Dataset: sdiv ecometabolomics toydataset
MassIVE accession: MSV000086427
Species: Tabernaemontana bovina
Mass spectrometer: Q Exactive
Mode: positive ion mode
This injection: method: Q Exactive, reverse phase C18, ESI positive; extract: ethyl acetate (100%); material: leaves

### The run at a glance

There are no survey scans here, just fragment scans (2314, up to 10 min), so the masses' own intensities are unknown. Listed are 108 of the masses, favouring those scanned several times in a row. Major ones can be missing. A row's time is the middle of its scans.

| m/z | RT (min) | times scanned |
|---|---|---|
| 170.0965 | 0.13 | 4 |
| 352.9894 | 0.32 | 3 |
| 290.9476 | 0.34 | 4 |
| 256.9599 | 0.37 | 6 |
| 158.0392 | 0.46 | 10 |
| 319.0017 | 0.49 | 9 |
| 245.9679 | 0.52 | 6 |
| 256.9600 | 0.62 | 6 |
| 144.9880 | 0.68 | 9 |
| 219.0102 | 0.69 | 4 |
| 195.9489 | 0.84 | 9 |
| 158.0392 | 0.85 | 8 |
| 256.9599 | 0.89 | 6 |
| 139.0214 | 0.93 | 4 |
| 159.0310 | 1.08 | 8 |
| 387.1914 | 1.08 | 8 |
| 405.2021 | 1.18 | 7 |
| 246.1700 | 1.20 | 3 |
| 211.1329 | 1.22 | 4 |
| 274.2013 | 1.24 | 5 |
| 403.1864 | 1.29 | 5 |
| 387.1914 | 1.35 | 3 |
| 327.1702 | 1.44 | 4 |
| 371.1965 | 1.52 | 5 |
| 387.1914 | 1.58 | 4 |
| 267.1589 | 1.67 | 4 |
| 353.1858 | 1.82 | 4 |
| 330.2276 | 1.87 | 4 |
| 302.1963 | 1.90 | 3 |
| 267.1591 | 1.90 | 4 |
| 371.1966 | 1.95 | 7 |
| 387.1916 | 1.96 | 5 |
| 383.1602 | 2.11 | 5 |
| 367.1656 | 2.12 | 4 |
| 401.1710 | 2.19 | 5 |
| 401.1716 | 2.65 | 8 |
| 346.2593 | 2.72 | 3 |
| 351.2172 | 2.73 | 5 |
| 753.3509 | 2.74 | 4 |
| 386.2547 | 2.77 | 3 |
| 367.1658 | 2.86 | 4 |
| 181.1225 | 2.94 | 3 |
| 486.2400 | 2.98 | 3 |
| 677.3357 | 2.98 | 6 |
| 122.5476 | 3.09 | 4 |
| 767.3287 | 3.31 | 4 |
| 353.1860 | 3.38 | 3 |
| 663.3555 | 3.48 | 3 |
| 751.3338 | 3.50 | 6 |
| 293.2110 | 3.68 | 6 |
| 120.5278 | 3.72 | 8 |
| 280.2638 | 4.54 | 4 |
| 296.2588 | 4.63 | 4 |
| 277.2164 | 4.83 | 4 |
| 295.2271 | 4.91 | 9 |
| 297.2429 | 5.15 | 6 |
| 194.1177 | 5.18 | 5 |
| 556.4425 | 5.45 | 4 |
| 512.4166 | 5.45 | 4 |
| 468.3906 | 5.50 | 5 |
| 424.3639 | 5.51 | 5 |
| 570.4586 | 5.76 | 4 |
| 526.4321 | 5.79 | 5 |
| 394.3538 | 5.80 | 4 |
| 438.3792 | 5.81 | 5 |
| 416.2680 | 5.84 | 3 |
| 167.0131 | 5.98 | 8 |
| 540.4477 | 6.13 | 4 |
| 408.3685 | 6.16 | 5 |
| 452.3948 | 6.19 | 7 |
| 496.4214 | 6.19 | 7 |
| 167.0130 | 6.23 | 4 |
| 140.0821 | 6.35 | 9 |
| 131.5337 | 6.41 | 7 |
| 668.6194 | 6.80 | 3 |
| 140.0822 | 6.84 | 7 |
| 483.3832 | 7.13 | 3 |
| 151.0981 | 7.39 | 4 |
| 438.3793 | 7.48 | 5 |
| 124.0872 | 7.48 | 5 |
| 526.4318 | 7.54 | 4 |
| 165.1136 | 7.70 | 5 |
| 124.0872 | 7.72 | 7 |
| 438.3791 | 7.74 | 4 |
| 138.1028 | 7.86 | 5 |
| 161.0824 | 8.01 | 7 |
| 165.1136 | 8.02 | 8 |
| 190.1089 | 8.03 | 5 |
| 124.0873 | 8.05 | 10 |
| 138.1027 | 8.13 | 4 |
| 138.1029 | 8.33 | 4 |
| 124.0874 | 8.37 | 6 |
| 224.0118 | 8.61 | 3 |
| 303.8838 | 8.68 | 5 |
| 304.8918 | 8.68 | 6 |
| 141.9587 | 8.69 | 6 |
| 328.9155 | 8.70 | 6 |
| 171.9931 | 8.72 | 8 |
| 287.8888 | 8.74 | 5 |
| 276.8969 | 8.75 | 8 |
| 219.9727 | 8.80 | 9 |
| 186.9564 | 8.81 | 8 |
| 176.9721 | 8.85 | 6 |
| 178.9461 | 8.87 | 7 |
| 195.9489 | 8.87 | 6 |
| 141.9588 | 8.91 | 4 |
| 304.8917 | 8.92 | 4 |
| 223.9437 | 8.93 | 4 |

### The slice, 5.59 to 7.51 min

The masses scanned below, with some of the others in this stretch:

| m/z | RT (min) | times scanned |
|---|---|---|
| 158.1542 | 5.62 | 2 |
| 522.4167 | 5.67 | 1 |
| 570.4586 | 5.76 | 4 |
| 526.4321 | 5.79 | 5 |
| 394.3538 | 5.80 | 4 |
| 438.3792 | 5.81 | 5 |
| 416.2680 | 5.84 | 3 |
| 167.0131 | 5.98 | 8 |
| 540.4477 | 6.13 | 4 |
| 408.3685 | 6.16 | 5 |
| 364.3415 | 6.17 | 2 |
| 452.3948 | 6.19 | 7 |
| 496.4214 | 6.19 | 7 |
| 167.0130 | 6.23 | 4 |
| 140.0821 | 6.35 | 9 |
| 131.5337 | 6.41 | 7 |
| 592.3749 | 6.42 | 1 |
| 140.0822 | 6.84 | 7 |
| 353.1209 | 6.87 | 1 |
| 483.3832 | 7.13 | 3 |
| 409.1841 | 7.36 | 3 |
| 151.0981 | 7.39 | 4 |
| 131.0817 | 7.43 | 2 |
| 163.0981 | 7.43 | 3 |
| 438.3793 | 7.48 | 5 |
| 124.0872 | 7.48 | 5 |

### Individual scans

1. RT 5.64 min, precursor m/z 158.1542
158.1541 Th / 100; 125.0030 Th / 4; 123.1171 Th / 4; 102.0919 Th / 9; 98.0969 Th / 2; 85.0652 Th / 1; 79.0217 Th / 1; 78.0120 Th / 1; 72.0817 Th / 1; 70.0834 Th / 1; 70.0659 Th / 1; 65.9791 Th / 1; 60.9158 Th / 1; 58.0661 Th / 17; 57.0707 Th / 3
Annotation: Likely 2,2,6,6-Tetramethyl-4-piperidinol, CC1(C)CC(O)CC(C)(C)N1 (C9H19NO, [M+H]+).
Peaks: 158.1541 C9H20NO+ (precursor); 123.1171 C9H15+; 102.0919 C5H12NO+; 98.0969 C6H12N+; 72.0817 C4H10N+; 58.0661 C3H8N+; 57.0707 C4H9+
Candidates for C9H19NO [M+H]+, with the chance of each: 2,2,6,6-Tetramethyl-4-piperidinol, CC1(C)CC(O)CC(C)(C)N1 (75%); not listed (25%)

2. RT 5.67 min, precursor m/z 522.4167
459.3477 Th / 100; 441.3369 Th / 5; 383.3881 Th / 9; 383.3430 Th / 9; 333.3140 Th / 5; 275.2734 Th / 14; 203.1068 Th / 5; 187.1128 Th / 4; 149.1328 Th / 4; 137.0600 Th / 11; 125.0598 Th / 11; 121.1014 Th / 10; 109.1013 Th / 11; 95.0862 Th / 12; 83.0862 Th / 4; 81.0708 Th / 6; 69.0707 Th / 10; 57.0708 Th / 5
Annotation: Tentative composition C31H56NO5+.
Peaks: 459.3477 C29H47O4+; 441.3369 C29H45O3+; 383.3881 C25H51O2+; 275.2734 C20H35+; 203.1068 C13H15O2+; 187.1128 C13H15O+; 137.0600 C8H9O2+; 125.0598 C7H9O2+; 121.1014 C9H13+; 109.1013 C8H13+; 95.0862 C7H11+; 81.0708 C6H9+; 69.0707 C5H9+; 57.0708 C4H9+

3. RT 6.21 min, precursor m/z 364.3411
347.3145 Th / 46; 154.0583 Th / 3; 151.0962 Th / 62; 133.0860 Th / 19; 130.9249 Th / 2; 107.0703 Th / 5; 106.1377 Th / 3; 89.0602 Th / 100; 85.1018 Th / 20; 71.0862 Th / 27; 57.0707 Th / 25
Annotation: [M+NH4]+ of C20H42O4; a weak lead is 2-[2-(2-tetradecoxyethoxy)ethoxy]ethanol, CCCCCCCCCCCCCCOCCOCCOCCO or something close to it. Likely class: Organooxygen compounds.
Peaks: 151.0962 C6H15O4+; 107.0703 C4H11O3+; 85.1018 C6H13+; 71.0862 C5H11+; 57.0707 C4H9+

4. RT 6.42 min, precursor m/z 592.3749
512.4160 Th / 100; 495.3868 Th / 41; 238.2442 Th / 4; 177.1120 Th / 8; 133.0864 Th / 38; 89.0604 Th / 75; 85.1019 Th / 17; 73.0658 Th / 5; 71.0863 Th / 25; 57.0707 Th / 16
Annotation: Tentative composition C26H58NO11S+.
Peaks: 177.1120 C8H17O4+; 133.0864 C6H13O3+; 89.0604 C4H9O2+; 85.1019 C6H13+; 73.0658 C4H9O+; 71.0863 C5H11+; 57.0707 C4H9+

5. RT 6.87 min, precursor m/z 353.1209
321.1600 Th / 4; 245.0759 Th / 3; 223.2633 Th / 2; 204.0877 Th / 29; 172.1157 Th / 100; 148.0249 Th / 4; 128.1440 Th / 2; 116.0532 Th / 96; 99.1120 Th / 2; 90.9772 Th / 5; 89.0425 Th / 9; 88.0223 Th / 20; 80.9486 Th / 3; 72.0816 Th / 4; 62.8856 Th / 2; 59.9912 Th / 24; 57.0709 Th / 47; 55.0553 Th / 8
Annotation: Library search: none. No confident formula. By mass alone: 57.0709 C4H9+, 55.0553 C4H7+.

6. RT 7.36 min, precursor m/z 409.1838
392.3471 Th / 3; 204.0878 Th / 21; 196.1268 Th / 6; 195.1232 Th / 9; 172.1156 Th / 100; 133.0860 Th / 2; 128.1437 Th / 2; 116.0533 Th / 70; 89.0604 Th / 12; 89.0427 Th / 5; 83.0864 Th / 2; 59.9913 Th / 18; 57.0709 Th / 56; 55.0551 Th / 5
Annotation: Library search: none. No confident formula. By mass alone: 89.0604 C4H9O2+, 57.0709 C4H9+, 55.0551 C4H7+.

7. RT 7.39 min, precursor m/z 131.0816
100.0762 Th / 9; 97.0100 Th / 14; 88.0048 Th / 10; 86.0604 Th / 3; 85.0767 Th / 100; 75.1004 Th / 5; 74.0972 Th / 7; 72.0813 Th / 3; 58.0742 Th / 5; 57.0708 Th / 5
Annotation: C5H11N2O2+; most likely C5H10N2O2 as [M+H]+. No structure assigned. Likely class: Carboxylic acids and derivatives.
Peaks: 85.0767 C4H9N2+; 57.0708 C4H9+
Candidates for C5H10N2O2 [M+H]+, with the chance of each: 1-amino-l-proline, NN1CCCC1C(=O)O (8%); O=C(O)C1CCCNN1 (6%); piperazine-2-carboxylic acid, O=C(O)C1CNCCN1 (4%); not listed (82%)

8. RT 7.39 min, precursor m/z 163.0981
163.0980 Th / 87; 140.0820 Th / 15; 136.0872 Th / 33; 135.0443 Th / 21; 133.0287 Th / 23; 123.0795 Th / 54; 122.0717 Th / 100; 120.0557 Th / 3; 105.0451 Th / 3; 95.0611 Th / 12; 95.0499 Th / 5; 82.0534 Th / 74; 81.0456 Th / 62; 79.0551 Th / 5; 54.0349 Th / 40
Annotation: Composition C8H11N4+; not identified further.
Peaks: 163.0980 C8H11N4+ (precursor); 136.0872 C7H10N3+; 123.0795 C6H9N3+•; 122.0717 C6H8N3+; 95.0611 C5H7N2+; 81.0456 C4H5N2+; 79.0551 C6H7+; 54.0349 C3H4N+

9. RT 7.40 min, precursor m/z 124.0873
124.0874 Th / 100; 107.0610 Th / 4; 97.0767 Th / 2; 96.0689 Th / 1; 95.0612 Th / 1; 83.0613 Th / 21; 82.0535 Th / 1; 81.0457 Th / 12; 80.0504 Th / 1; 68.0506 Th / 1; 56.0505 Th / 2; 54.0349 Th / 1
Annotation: Composition C6H10N3+; not identified further.
Peaks: 124.0874 C6H10N3+ (precursor); 107.0610 C6H7N2+; 97.0767 C5H9N2+; 83.0613 C4H7N2+; 81.0457 C4H5N2+; 56.0505 C3H6N+; 54.0349 C3H4N+

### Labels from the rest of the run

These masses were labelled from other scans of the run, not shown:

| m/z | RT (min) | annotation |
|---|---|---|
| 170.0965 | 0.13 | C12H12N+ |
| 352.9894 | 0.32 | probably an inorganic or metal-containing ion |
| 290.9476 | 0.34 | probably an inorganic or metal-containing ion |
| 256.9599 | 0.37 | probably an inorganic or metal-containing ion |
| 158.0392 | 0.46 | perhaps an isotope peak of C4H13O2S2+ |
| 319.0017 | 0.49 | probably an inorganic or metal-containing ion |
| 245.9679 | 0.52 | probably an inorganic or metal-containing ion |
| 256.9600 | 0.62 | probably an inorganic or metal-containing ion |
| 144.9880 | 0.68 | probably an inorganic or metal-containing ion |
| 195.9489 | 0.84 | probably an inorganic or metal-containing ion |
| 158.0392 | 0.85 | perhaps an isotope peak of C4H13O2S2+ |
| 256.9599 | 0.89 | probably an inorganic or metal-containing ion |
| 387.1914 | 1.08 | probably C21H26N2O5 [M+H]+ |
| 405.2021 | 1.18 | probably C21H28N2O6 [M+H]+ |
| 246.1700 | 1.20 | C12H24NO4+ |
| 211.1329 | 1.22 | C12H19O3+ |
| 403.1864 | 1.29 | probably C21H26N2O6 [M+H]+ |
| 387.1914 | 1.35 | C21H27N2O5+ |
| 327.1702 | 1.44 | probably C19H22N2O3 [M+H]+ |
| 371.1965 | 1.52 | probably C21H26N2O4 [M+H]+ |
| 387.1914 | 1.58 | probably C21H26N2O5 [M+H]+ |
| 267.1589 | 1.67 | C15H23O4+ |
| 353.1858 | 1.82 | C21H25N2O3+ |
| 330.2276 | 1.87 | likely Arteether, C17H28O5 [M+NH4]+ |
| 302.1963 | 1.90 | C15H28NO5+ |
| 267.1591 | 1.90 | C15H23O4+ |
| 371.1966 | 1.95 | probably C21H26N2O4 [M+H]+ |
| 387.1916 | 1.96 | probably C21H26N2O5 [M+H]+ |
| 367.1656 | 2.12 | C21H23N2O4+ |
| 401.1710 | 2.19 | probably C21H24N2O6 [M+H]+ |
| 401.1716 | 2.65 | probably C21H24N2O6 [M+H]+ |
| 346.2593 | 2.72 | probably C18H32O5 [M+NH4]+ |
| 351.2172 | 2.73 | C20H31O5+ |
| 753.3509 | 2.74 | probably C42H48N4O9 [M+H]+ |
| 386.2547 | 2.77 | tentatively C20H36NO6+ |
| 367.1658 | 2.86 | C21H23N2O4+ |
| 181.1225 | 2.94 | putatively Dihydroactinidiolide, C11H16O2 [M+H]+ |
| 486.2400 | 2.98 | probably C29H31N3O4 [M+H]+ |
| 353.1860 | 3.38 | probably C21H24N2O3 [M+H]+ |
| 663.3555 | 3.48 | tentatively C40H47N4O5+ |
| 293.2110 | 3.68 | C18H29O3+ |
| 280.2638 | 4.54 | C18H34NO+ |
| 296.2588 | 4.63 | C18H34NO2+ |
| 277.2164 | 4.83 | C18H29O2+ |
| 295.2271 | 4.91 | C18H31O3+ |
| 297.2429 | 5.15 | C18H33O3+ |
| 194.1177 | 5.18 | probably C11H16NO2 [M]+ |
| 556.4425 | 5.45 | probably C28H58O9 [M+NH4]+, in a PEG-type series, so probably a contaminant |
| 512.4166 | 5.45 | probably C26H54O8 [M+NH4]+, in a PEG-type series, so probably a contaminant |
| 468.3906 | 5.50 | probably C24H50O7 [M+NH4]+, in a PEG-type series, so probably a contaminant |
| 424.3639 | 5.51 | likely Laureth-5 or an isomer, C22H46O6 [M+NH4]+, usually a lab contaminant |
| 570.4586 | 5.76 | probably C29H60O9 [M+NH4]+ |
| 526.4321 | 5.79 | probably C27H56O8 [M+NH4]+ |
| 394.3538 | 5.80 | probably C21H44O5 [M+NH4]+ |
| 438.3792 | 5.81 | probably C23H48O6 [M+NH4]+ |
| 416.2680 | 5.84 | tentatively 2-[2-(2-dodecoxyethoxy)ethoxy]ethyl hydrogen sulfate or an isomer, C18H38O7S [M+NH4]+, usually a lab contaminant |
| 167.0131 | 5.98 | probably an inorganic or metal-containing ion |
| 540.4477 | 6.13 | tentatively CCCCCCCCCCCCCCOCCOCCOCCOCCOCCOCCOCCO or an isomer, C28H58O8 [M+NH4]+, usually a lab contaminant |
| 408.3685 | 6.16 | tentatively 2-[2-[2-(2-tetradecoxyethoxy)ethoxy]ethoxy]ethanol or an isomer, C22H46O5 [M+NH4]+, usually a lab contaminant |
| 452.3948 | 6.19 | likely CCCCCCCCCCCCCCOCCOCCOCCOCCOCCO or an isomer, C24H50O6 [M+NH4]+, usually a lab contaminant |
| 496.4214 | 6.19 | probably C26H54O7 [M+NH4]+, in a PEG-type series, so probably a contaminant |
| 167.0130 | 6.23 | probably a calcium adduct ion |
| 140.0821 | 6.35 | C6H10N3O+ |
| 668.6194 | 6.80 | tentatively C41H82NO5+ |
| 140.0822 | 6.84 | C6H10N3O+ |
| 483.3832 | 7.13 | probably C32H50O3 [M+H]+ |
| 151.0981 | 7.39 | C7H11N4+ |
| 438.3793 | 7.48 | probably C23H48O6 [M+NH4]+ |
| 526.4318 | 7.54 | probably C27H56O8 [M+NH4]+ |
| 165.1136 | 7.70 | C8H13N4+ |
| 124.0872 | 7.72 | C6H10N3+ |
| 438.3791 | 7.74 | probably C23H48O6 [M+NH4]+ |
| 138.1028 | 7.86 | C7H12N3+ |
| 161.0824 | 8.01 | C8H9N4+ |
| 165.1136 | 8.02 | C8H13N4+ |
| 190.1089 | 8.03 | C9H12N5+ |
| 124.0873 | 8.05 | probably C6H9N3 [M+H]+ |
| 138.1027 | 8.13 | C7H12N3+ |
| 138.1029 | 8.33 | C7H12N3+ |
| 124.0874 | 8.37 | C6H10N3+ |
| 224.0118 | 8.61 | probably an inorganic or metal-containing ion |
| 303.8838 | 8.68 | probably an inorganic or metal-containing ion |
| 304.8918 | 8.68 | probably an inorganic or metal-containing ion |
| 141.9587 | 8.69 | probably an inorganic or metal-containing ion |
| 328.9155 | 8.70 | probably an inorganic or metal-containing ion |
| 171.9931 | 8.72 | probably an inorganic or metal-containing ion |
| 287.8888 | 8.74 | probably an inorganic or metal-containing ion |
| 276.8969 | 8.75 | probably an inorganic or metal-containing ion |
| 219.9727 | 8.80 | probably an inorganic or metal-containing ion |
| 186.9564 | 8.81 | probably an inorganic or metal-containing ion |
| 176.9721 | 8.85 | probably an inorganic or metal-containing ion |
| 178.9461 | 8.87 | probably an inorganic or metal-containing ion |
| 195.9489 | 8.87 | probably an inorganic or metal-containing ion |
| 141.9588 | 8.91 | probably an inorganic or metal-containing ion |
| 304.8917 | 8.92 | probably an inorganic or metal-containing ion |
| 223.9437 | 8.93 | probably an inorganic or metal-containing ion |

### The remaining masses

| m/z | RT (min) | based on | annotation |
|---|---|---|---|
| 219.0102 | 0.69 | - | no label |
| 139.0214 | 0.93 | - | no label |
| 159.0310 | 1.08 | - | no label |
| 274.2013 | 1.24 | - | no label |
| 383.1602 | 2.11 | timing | probably [M+H-H2O]+ of the molecule that gives 401.1710 (C21H24N2O6) |
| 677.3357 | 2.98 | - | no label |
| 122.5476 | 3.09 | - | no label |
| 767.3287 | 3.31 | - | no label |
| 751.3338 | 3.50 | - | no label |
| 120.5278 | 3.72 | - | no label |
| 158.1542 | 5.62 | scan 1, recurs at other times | likely 2,2,6,6-Tetramethyl-4-piperidinol, C9H19NO [M+H]+, usually a lab contaminant (perhaps background, or a peak's tail) |
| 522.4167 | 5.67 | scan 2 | tentatively C31H56NO5+ |
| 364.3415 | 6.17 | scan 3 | tentatively 2-[2-(2-tetradecoxyethoxy)ethoxy]ethanol or an isomer, C20H42O4 [M+NH4]+, usually a lab contaminant |
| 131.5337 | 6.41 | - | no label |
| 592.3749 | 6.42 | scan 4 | tentatively C26H58NO11S+ |
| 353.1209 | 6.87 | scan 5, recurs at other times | no label (perhaps background, or a peak's tail) |
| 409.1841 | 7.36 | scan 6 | no label |
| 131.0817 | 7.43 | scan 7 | probably C5H10N2O2 [M+H]+ |
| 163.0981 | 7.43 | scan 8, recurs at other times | C8H11N4+ (perhaps background, or a peak's tail) |
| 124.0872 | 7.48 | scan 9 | C6H10N3+ |

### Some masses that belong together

- At 2.19 min, 2 masses probably come from one molecule, C21H24N2O6: 401.1710 [M+H]+ and 383.1602 [M+H-H2O]+.